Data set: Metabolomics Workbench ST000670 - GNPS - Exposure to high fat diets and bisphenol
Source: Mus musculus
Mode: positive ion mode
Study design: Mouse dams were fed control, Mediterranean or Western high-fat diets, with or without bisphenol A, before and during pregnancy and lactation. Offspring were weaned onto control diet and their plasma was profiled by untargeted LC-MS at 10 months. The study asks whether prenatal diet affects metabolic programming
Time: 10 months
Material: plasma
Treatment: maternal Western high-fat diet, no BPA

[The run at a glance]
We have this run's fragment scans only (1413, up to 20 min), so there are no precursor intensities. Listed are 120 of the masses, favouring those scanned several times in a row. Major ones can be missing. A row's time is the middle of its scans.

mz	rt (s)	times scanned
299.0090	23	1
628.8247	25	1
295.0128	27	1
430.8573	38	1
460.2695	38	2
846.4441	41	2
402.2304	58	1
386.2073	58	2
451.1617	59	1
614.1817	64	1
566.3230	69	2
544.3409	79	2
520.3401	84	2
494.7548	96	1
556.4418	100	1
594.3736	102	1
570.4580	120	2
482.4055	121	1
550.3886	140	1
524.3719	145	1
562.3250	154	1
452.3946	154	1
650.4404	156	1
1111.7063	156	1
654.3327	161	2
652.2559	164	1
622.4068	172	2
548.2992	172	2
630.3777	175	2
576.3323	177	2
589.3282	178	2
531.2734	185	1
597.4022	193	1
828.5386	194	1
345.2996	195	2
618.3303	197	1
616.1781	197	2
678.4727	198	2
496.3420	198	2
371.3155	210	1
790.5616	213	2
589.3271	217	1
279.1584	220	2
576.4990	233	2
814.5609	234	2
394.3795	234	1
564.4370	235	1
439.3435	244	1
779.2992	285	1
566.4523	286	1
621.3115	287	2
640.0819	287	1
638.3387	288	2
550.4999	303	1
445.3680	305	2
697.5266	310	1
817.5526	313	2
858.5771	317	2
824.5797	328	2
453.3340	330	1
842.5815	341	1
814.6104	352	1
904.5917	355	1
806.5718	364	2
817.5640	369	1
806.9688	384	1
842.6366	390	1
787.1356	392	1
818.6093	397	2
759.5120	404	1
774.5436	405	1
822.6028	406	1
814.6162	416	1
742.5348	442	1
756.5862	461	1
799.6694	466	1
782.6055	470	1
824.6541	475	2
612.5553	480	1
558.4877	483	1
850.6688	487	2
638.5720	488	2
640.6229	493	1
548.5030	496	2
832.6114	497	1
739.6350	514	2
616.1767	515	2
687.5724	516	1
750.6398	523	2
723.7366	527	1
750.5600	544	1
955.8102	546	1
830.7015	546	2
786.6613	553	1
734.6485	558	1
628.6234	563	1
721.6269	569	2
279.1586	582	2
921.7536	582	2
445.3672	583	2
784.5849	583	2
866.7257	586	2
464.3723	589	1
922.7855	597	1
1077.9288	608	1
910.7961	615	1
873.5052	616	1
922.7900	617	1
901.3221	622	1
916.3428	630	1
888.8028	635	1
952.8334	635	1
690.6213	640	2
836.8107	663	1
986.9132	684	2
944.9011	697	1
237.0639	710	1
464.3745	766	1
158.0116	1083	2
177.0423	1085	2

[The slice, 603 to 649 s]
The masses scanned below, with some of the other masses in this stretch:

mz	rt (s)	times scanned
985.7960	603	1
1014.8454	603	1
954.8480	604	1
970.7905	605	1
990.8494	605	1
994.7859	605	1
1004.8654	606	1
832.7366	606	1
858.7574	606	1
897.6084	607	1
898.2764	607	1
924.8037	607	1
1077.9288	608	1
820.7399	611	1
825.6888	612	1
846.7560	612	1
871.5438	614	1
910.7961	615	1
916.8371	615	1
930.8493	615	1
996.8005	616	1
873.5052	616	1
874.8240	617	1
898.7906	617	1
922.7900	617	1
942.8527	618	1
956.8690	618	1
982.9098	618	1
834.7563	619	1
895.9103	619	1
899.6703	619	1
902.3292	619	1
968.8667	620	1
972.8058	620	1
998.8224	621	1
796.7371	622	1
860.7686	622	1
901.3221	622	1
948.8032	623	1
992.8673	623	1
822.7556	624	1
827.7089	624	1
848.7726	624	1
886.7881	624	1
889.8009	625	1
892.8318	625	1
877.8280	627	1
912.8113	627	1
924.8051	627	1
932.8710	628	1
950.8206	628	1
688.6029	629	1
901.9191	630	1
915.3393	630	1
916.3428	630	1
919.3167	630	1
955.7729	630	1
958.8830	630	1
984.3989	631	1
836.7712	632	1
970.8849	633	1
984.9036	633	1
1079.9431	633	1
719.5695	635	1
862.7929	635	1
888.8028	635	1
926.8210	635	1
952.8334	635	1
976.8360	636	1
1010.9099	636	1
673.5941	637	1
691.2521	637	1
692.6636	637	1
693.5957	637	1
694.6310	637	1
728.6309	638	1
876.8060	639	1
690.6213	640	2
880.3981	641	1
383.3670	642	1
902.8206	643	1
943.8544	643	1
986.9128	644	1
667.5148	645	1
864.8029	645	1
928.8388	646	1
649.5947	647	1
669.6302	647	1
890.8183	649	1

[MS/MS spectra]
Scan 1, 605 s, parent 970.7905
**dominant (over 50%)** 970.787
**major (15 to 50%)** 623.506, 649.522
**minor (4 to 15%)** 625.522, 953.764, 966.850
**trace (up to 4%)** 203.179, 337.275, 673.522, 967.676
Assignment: [M+NH4]+ of TG 60:11, C63H100O6 (rule-based lipid annotation).
Assigned peaks:
- m/z 203.179 C15H23+
- m/z 337.275 C21H37O3+
- m/z 623.506 C41H67O4+
- m/z 625.522 C41H69O4+
- m/z 649.522 C43H69O4+
- m/z 673.522 C45H69O4+
- m/z 953.764 C63H101O6+ (loss of NH3)
- m/z 970.787 C63H104NO6+ precursor

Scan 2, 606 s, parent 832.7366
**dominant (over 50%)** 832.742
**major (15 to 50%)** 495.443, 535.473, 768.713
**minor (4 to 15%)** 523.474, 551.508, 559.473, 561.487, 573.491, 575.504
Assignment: Composition C52H98NO6+; not identified further.
Assigned peaks:
- m/z 495.443 C31H59O4+
- m/z 523.474 C33H63O4+
- m/z 535.473 C34H63O4+
- m/z 551.508 C35H67O4+
- m/z 559.473 C36H63O4+
- m/z 561.487 C36H65O4+
- m/z 573.491 C37H65O4+
- m/z 575.504 C37H67O4+
- m/z 768.713 C47H94NO6+ (loss of C5H4)
- m/z 832.742 C52H98NO6+ precursor

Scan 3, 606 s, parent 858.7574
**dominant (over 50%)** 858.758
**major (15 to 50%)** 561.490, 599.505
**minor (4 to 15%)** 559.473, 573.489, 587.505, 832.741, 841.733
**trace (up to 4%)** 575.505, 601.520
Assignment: Lipid: TG 51:4 (C54H96O6, [M+NH4]+).
Assigned peaks:
- m/z 559.473 C36H63O4+
- m/z 561.490 C36H65O4+
- m/z 573.489 C37H65O4+
- m/z 575.505 C37H67O4+
- m/z 587.505 C38H67O4+
- m/z 599.505 C39H67O4+
- m/z 601.520 C39H69O4+
- m/z 832.741 C52H98NO6+ (loss of C2H2)
- m/z 841.733 C54H97O6+ (loss of NH3)
- m/z 858.758 C54H100NO6+ precursor

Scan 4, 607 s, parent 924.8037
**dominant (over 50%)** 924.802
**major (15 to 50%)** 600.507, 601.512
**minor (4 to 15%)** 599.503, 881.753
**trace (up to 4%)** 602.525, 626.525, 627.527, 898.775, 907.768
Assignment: Composition C59H106NO6+; not identified further.
Assigned peaks:
- m/z 599.503 C39H67O4+
- m/z 881.753 C57H101O6+ (loss of C2H5N)
- m/z 907.768 C59H103O6+ (loss of NH3)
- m/z 924.802 C59H106NO6+ precursor

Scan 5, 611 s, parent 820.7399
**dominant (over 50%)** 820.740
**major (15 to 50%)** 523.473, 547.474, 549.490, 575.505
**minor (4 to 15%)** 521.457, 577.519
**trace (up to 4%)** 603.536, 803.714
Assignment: Level 3: TG 48:2 | C51H94O6 | [M+NH4]+.
Assigned peaks:
- m/z 521.457 C33H61O4+
- m/z 523.473 C33H63O4+
- m/z 547.474 C35H63O4+
- m/z 549.490 C35H65O4+
- m/z 575.505 C37H67O4+
- m/z 577.519 C37H69O4+
- m/z 603.536 C39H71O4+
- m/z 820.740 C51H98NO6+ precursor

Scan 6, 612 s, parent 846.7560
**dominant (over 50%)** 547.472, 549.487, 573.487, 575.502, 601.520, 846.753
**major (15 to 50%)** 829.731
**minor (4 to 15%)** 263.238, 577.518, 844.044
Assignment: [M+NH4]+ of TG 50:3, C53H96O6 (rule-based lipid annotation).
Assigned peaks:
- m/z 263.238 C18H31O+
- m/z 547.472 C35H63O4+
- m/z 549.487 C35H65O4+
- m/z 573.487 C37H65O4+
- m/z 575.502 C37H67O4+
- m/z 577.518 C37H69O4+
- m/z 601.520 C39H69O4+
- m/z 829.731 C53H97O6+ (loss of NH3)
- m/z 846.753 C53H100NO6+ precursor

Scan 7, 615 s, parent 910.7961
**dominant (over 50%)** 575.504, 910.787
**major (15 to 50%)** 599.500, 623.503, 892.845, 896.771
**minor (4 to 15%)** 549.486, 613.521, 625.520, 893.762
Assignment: Composition C58H104NO6+; not identified further.
Assigned peaks:
- m/z 549.486 C35H65O4+
- m/z 575.504 C37H67O4+
- m/z 599.500 C39H67O4+
- m/z 613.521 C40H69O4+
- m/z 623.503 C41H67O4+
- m/z 625.520 C41H69O4+
- m/z 893.762 C58H101O6+ (loss of NH3)
- m/z 896.771 C57H102NO6+ (loss of CH2)
- m/z 910.787 C58H104NO6+ precursor

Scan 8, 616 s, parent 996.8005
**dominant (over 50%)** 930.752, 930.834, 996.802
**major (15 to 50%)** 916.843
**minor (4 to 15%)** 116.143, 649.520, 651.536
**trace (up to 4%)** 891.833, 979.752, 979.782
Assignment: Best ion formula, uncertain: C65H106NO6+.
Assigned peaks:
- m/z 649.520 C43H69O4+
- m/z 651.536 C43H71O4+
- m/z 930.752 C60H100NO6+ (loss of C5H6)
- m/z 979.782 C65H103O6+ (loss of NH3)
- m/z 996.802 C65H106NO6+ precursor

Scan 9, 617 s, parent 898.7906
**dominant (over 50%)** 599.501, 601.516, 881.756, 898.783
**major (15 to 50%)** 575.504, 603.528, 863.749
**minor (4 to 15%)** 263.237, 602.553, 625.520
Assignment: Level 3: TG 54:5 | C57H100O6 | [M+NH4]+. Only the total of carbons and double bonds is known.
Assigned peaks:
- m/z 263.237 C18H31O+
- m/z 575.504 C37H67O4+
- m/z 599.501 C39H67O4+
- m/z 601.516 C39H69O4+
- m/z 602.553 C39H72NO3+
- m/z 625.520 C41H69O4+
- m/z 863.749 C57H99O5+ (loss of H2O + NH3)
- m/z 881.756 C57H101O6+ (loss of NH3)
- m/z 898.783 C57H104NO6+ precursor

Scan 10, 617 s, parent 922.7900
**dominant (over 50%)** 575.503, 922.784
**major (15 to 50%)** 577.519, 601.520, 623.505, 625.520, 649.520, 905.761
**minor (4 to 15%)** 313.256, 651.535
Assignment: Level 3: TG 56:7 | C59H100O6 | [M+NH4]+.
Assigned peaks:
- m/z 575.503 C37H67O4+
- m/z 577.519 C37H69O4+
- m/z 601.520 C39H69O4+
- m/z 623.505 C41H67O4+
- m/z 625.520 C41H69O4+
- m/z 649.520 C43H69O4+
- m/z 651.535 C43H71O4+
- m/z 905.761 C59H101O6+ (loss of NH3)
- m/z 922.784 C59H104NO6+ precursor

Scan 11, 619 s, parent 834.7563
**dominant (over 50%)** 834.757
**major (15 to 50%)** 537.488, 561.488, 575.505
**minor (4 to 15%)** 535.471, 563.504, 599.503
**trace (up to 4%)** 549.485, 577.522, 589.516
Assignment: Lipid: TG 49:2 (C52H96O6, [M+NH4]+).
Assigned peaks:
- m/z 535.471 C34H63O4+
- m/z 537.488 C34H65O4+
- m/z 549.485 C35H65O4+
- m/z 561.488 C36H65O4+
- m/z 563.504 C36H67O4+
- m/z 575.505 C37H67O4+
- m/z 577.522 C37H69O4+
- m/z 589.516 C38H69O4+
- m/z 834.757 C52H100NO6+ precursor

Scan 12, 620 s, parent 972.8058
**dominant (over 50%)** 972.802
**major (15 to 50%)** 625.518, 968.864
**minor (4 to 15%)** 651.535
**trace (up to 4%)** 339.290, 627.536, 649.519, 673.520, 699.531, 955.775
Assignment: [M+NH4]+ of TG 60:10, C63H102O6 (rule-based lipid annotation). Only the total of carbons and double bonds is known.
Assigned peaks:
- m/z 339.290 C21H39O3+
- m/z 625.518 C41H69O4+
- m/z 627.536 C41H71O4+
- m/z 649.519 C43H69O4+
- m/z 651.535 C43H71O4+
- m/z 673.520 C45H69O4+
- m/z 699.531 C47H71O4+
- m/z 955.775 C63H103O6+ (loss of NH3)
- m/z 972.802 C63H106NO6+ precursor

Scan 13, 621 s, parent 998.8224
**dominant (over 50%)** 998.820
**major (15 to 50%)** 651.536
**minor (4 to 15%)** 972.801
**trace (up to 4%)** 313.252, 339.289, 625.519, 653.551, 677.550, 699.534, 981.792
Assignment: Composition C65H108NO6+; not identified further.
Assigned peaks:
- m/z 313.252 C22H33O+
- m/z 339.289 C21H39O3+
- m/z 625.519 C41H69O4+
- m/z 651.536 C43H71O4+
- m/z 653.551 C43H73O4+
- m/z 699.534 C47H71O4+
- m/z 972.801 C63H106NO6+ (loss of C2H2)
- m/z 981.792 C65H105O6+ (loss of NH3)
- m/z 998.820 C65H108NO6+ precursor

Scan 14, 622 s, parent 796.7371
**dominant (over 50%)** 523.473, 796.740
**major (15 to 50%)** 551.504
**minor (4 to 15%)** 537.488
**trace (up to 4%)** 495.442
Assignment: Level 3: TG 46:0 | C49H94O6 | [M+NH4]+. Only the total of carbons and double bonds is known.
Assigned peaks:
- m/z 523.473 C33H63O4+
- m/z 537.488 C34H65O4+
- m/z 551.504 C35H67O4+
- m/z 796.740 C49H98NO6+ precursor

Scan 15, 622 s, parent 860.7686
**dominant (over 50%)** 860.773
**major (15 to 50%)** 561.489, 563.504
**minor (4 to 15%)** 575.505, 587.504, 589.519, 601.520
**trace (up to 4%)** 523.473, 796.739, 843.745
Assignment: triacylglycerol; TG 51:3; C54H98O6; [M+NH4]+.
Assigned peaks:
- m/z 523.473 C33H63O4+
- m/z 561.489 C36H65O4+
- m/z 563.504 C36H67O4+
- m/z 575.505 C37H67O4+
- m/z 587.504 C38H67O4+
- m/z 589.519 C38H69O4+
- m/z 601.520 C39H69O4+
- m/z 796.739 C49H98NO6+ (loss of C5H4)
- m/z 843.745 C54H99O6+ (loss of NH3)
- m/z 860.773 C54H102NO6+ precursor

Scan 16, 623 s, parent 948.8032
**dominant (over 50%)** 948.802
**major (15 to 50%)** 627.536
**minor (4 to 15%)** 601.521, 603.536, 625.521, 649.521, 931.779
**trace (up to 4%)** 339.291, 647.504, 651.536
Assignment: triacylglycerol; TG 58:8; C61H102O6; [M+NH4]+.
Assigned peaks:
- m/z 339.291 C21H39O3+
- m/z 601.521 C39H69O4+
- m/z 603.536 C39H71O4+
- m/z 625.521 C41H69O4+
- m/z 627.536 C41H71O4+
- m/z 647.504 C43H67O4+
- m/z 649.521 C43H69O4+
- m/z 651.536 C43H71O4+
- m/z 931.779 C61H103O6+ (loss of NH3)
- m/z 948.802 C61H106NO6+ precursor

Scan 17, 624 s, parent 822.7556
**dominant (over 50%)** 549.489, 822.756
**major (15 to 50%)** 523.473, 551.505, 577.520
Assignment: triacylglycerol; TG 48:1; C51H96O6; [M+NH4]+.
Assigned peaks:
- m/z 523.473 C33H63O4+
- m/z 549.489 C35H65O4+
- m/z 551.505 C35H67O4+
- m/z 577.520 C37H69O4+
- m/z 822.756 C51H100NO6+ precursor

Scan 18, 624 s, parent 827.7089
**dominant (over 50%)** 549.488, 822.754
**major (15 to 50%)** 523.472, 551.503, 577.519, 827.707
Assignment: Elutes with scan 17, and the two masses fit one molecule, C51H96O6, as [M+NH4]+ there and [M+Na]+ here. That would make the ion C51H96NaO6+.

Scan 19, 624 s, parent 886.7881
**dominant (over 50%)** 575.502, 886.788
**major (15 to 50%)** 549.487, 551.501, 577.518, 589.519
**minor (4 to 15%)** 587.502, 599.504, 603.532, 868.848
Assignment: Best ion formula, uncertain: C56H104NO6+.
Assigned peaks:
- m/z 549.487 C35H65O4+
- m/z 551.501 C35H67O4+
- m/z 575.502 C37H67O4+
- m/z 577.518 C37H69O4+
- m/z 587.502 C38H67O4+
- m/z 589.519 C38H69O4+
- m/z 599.504 C39H67O4+
- m/z 603.532 C39H71O4+
- m/z 886.788 C56H104NO6+ precursor

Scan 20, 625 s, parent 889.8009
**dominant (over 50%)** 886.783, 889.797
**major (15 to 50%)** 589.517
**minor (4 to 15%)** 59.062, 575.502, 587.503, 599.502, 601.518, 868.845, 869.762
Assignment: Composition C55H105N2O6+; not identified further. This ion alone may not settle the call.

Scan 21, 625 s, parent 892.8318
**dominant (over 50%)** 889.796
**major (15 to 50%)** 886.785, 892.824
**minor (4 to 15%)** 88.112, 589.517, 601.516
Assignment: Best ion formula, uncertain: C56H110NO6+. This scan alone may not settle the call. Some main peaks are unassigned, so the spectrum may be mixed.

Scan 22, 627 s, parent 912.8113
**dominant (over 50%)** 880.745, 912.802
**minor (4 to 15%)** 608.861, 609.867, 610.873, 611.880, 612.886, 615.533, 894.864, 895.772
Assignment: Ion C58H106NO6+, likely [M+NH4]+ of C58H102O6; structure open. This scan alone may not settle the call.
Assigned peaks:
- m/z 615.533 C40H71O4+
- m/z 895.772 C58H103O6+ (loss of NH3)
- m/z 912.802 C58H106NO6+ precursor

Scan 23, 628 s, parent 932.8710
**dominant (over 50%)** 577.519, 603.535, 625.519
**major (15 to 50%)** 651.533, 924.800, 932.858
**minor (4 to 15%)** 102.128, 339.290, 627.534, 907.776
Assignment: Ion C59H114NO6+, likely [M+NH4]+ of C59H110O6; structure open.
Assigned peaks:
- m/z 339.290 C21H39O3+
- m/z 577.519 C37H69O4+
- m/z 603.535 C39H71O4+
- m/z 932.858 C59H114NO6+ precursor

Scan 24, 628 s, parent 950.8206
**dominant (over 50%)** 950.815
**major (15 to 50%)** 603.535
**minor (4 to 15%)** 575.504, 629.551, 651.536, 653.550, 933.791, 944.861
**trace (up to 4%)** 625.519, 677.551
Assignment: Lipid: TG 58:7 (C61H104O6, [M+NH4]+).
Assigned peaks:
- m/z 575.504 C37H67O4+
- m/z 603.535 C39H71O4+
- m/z 625.519 C41H69O4+
- m/z 629.551 C41H73O4+
- m/z 651.536 C43H71O4+
- m/z 653.550 C43H73O4+
- m/z 677.551 C45H73O4+
- m/z 933.791 C61H105O6+ (loss of NH3)
- m/z 950.815 C61H108NO6+ precursor

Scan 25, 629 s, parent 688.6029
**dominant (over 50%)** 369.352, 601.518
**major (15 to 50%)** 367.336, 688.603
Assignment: Best ion formula, uncertain: C47H78NO2+.
Assigned peaks:
- m/z 367.336 C27H43+
- m/z 369.352 C27H45+
- m/z 688.603 C47H78NO2+ precursor

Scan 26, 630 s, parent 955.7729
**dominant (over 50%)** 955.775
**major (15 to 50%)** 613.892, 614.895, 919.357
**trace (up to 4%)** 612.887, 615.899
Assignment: Elutes with scan 24, and together they fit one molecule, C61H104O6, as [M+NH4]+ there and [M+Na]+ here. So this ion is probably C61H104NaO6+.

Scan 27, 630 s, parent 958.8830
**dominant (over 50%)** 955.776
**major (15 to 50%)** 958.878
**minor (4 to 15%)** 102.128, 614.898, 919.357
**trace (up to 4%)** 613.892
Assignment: Best ion formula, uncertain: C61H116NO6+. This scan alone may not settle the call. Some main peaks are unassigned, so the spectrum may be mixed.

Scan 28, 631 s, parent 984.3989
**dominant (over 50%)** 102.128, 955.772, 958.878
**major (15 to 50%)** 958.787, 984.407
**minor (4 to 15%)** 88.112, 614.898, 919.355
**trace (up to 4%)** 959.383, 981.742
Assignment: Fragments with one fitting formula: 102.128 C6H16N+, 88.112 C5H14N+.

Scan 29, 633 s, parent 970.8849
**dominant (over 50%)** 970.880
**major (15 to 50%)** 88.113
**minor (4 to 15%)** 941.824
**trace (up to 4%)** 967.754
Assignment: Best ion formula, uncertain: C62H116NO6+. This scan alone may not settle the call.

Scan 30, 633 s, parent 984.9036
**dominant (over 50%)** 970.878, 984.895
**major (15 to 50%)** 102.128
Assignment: Best ion formula, uncertain: C63H118NO6+.
Assigned peaks:
- m/z 970.878 C62H116NO6+ (loss of CH2)
- m/z 984.895 C63H118NO6+ precursor

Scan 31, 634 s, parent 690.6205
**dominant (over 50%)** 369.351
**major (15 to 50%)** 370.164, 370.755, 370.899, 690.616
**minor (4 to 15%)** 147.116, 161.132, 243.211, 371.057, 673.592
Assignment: Level 3: CE 20:4 | C47H76O2 | [M+NH4]+.
Assigned peaks:
- m/z 147.116 C11H15+
- m/z 161.132 C12H17+
- m/z 243.211 C18H27+
- m/z 369.351 C27H45+
- m/z 673.592 C47H77O2+ (loss of NH3)
- m/z 690.616 C47H80NO2+ precursor

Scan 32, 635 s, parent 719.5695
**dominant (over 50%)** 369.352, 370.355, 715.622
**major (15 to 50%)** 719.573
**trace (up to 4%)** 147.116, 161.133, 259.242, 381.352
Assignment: Probably CE 22:6, C49H76O2, as [M+Na]+.

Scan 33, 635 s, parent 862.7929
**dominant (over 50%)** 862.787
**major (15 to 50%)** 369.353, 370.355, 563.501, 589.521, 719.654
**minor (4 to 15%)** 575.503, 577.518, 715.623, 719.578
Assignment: Composition C54H104NO6+; not identified further.
Assigned peaks:
- m/z 369.353 C27H45+
- m/z 563.501 C36H67O4+
- m/z 575.503 C37H67O4+
- m/z 577.518 C37H69O4+
- m/z 589.521 C38H69O4+
- m/z 719.654 C46H87O5+
- m/z 862.787 C54H104NO6+ precursor

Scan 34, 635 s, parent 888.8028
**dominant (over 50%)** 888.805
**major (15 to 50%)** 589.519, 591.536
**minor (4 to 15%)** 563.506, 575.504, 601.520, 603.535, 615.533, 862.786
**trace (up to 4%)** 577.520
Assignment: Composition C56H106NO6+; not identified further.
Assigned peaks:
- m/z 563.506 C36H67O4+
- m/z 575.504 C37H67O4+
- m/z 577.520 C37H69O4+
- m/z 589.519 C38H69O4+
- m/z 591.536 C38H71O4+
- m/z 601.520 C39H69O4+
- m/z 603.535 C39H71O4+
- m/z 615.533 C40H71O4+
- m/z 862.786 C54H104NO6+ (loss of C2H2)
- m/z 888.805 C56H106NO6+ precursor

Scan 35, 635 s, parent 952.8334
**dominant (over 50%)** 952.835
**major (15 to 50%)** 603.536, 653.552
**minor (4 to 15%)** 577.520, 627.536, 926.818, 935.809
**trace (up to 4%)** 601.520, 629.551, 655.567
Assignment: Composition C61H110NO6+; not identified further.
Assigned peaks:
- m/z 577.520 C37H69O4+
- m/z 601.520 C39H69O4+
- m/z 603.536 C39H71O4+
- m/z 627.536 C41H71O4+
- m/z 629.551 C41H73O4+
- m/z 653.552 C43H73O4+
- m/z 655.567 C43H75O4+
- m/z 926.818 C59H108NO6+ (loss of C2H2)
- m/z 935.809 C61H107O6+ (loss of NH3)
- m/z 952.835 C61H110NO6+ precursor

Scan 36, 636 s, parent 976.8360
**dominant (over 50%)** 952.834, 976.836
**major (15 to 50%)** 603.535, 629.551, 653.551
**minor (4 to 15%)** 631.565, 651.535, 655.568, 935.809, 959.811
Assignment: Composition C63H110NO6+; not identified further. Likely class: Glycerolipids.
Assigned peaks:
- m/z 603.535 C39H71O4+
- m/z 629.551 C41H73O4+
- m/z 631.565 C41H75O4+
- m/z 651.535 C43H71O4+
- m/z 653.551 C43H73O4+
- m/z 655.568 C43H75O4+
- m/z 935.809 C61H107O6+ (loss of C2H3N)
- m/z 959.811 C63H107O6+ (loss of NH3)
- m/z 976.836 C63H110NO6+ precursor

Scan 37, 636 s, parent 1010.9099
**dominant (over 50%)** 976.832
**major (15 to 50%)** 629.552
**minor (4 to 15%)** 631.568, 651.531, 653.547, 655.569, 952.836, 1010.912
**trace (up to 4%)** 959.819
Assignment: Best ion formula, uncertain: C65H118NO6+. The selected precursor is its M+2 isotope peak.

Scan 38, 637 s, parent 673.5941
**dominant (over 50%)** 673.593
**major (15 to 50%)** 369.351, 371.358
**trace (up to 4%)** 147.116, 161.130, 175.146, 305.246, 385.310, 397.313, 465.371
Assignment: Comes out with scan 31, and the two masses fit one molecule, C47H76O2, as [M+NH4]+ there and [M+H]+ here. The ion is then C47H77O2+.
Assigned peaks:
- m/z 147.116 C11H15+
- m/z 175.146 C13H19+
- m/z 305.246 C20H33O2+
- m/z 369.351 C27H45+
- m/z 385.310 C26H41O2+
- m/z 397.313 C27H41O2+
- m/z 465.371 C32H49O2+
- m/z 673.593 C47H77O2+ precursor

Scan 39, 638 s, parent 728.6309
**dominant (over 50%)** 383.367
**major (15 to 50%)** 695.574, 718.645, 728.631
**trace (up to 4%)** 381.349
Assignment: Tentatively SE 28:1/22:6, CCC=CCC=CCC=CCC=CCC=CCC=CCCC(=O)OC1CCC2(C)C(=CCC3C2CCC2(C)C(C(C)CCC(C)C(C)C)CCC32)C1 or a related isomer (C50H78O2, [M+NH4]+).
Assigned peaks:
- m/z 383.367 C28H47+
- m/z 728.631 C50H82NO2+ precursor

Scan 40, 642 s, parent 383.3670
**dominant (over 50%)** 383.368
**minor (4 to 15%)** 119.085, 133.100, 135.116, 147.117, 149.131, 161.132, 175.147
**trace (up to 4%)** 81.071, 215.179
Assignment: Composition C28H47+; not identified further. Likely class: Steroids and steroid derivatives.
Assigned peaks:
- m/z 81.071 C6H9+
- m/z 119.085 C9H11+
- m/z 133.100 C10H13+
- m/z 135.116 C10H15+
- m/z 147.117 C11H15+
- m/z 149.131 C11H17+
- m/z 161.132 C12H17+
- m/z 175.147 C13H19+
- m/z 215.179 C16H23+
- m/z 383.368 C28H47+ precursor

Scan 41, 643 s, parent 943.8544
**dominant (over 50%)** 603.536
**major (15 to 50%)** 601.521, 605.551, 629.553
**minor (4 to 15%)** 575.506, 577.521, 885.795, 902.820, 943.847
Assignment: Best ion formula, uncertain: C59H111N2O6+. This ion alone may not settle the call.
Assigned peaks:
- m/z 575.506 C37H67O4+
- m/z 577.521 C37H69O4+
- m/z 601.521 C39H69O4+
- m/z 603.536 C39H71O4+
- m/z 629.553 C41H73O4+
- m/z 902.820 C57H108NO6+ (loss of C2H3N)
- m/z 943.847 C59H111N2O6+ precursor

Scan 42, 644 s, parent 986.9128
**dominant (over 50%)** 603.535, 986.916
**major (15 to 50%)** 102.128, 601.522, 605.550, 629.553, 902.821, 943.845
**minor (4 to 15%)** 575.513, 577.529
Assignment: Composition C63H120NO6+; not identified further.
Assigned peaks:
- m/z 601.522 C39H69O4+
- m/z 603.535 C39H71O4+
- m/z 605.550 C39H73O4+
- m/z 629.553 C41H73O4+
- m/z 902.821 C57H108NO6+ (loss of C6H12)
- m/z 986.916 C63H120NO6+ precursor

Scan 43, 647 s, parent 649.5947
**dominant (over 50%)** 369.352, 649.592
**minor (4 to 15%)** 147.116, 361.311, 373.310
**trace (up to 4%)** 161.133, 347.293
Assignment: A weak lead: CE 18:2, C45H76O2, [M+H]+.
Assigned peaks:
- m/z 147.116 C11H15+
- m/z 361.311 C24H41O2+
- m/z 369.352 C27H45+
- m/z 373.310 C25H41O2+
- m/z 649.592 C45H77O2+ precursor

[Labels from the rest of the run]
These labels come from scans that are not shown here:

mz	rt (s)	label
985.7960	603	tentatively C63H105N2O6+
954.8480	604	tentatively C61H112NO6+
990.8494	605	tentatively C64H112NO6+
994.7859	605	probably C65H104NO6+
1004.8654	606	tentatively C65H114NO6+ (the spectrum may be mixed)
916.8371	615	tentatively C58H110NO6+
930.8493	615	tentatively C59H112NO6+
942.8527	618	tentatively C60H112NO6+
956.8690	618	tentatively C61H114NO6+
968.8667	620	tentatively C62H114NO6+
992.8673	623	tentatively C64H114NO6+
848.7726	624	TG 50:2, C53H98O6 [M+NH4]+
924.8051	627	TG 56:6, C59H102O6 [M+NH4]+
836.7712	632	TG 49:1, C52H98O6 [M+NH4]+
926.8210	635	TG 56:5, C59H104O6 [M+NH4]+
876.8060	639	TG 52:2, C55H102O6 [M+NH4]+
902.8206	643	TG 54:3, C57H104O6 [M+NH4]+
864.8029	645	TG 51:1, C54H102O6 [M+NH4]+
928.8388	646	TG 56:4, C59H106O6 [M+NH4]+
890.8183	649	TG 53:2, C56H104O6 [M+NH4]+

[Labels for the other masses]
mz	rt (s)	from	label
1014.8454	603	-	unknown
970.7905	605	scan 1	TG 60:11, C63H100O6 [M+NH4]+
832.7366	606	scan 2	C52H98NO6+
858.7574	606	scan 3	TG 51:4, C54H96O6 [M+NH4]+
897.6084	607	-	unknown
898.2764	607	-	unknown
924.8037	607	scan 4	C59H106NO6+
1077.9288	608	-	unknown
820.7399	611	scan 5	TG 48:2, C51H94O6 [M+NH4]+
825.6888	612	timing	probably [M+Na]+ of the molecule that gives 820.7399 (TG 48:2)
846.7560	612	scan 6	TG 50:3, C53H96O6 [M+NH4]+
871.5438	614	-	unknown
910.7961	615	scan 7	C58H104NO6+
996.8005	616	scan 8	tentatively C65H106NO6+
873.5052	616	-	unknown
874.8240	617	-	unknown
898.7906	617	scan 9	TG 54:5, C57H100O6 [M+NH4]+
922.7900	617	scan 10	TG 56:7, C59H100O6 [M+NH4]+
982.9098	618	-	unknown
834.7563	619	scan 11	TG 49:2, C52H96O6 [M+NH4]+
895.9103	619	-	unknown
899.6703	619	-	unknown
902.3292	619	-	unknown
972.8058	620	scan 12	TG 60:10, C63H102O6 [M+NH4]+
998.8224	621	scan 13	C65H108NO6+
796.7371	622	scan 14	TG 46:0, C49H94O6 [M+NH4]+
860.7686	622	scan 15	TG 51:3, C54H98O6 [M+NH4]+
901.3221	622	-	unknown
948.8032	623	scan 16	TG 58:8, C61H102O6 [M+NH4]+
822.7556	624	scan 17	TG 48:1, C51H96O6 [M+NH4]+
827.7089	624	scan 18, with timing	probably [M+Na]+ of the molecule that gives 822.7556 (TG 48:1)
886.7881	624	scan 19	tentatively C56H104NO6+
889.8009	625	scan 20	probably C55H105N2O6+
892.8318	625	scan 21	tentatively C56H110NO6+ (the spectrum may be mixed)
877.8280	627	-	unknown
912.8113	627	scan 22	probably C58H102O6 [M+NH4]+
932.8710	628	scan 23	probably C59H110O6 [M+NH4]+
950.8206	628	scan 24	TG 58:7, C61H104O6 [M+NH4]+
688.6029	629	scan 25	tentatively C47H78NO2+
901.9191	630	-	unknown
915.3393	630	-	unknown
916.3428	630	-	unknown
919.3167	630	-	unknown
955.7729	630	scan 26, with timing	probably [M+Na]+ of the molecule that gives 950.8206 (TG 58:7)
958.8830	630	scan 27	tentatively C61H116NO6+ (the spectrum may be mixed)
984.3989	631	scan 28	unknown
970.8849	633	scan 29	tentatively C62H116NO6+
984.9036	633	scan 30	tentatively C63H118NO6+
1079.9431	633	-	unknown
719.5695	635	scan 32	likely CE 22:6, C49H76O2 [M+Na]+
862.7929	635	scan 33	C54H104NO6+
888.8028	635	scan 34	C56H106NO6+
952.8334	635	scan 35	C61H110NO6+
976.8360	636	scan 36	C63H110NO6+
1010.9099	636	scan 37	perhaps an isotope peak of C65H118NO6+
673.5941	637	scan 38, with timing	probably [M+H]+ of the molecule that gives 690.6213 (CE 20:4)
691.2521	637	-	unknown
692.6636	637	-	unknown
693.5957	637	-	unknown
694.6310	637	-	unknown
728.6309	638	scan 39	tentatively SE 28:1/22:6 or an isomer, C50H78O2 [M+NH4]+
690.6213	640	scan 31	CE 20:4, C47H76O2 [M+NH4]+
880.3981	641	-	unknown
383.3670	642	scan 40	C28H47+
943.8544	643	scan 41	tentatively C59H111N2O6+
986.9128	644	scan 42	C63H120NO6+
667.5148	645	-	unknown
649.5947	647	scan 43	tentatively CE 18:2, C45H76O2 [M+H]+
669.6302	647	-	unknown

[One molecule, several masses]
- At 611 s, 2 masses probably come from one molecule, TG 48:2 (C51H94O6): 820.7399 [M+NH4]+ and 825.6888 [M+Na]+.
- At 624 s, 2 masses probably come from one molecule, TG 48:1 (C51H96O6): 822.7556 [M+NH4]+ and 827.7089 [M+Na]+.
- At 628 s, 2 masses probably come from one molecule, TG 58:7 (C61H104O6): 950.8206 [M+NH4]+ and 955.7729 [M+Na]+.
- At 640 s, 2 masses probably come from one molecule, CE 20:4 (C47H76O2): 690.6213 [M+NH4]+ and 673.5941 [M+H]+.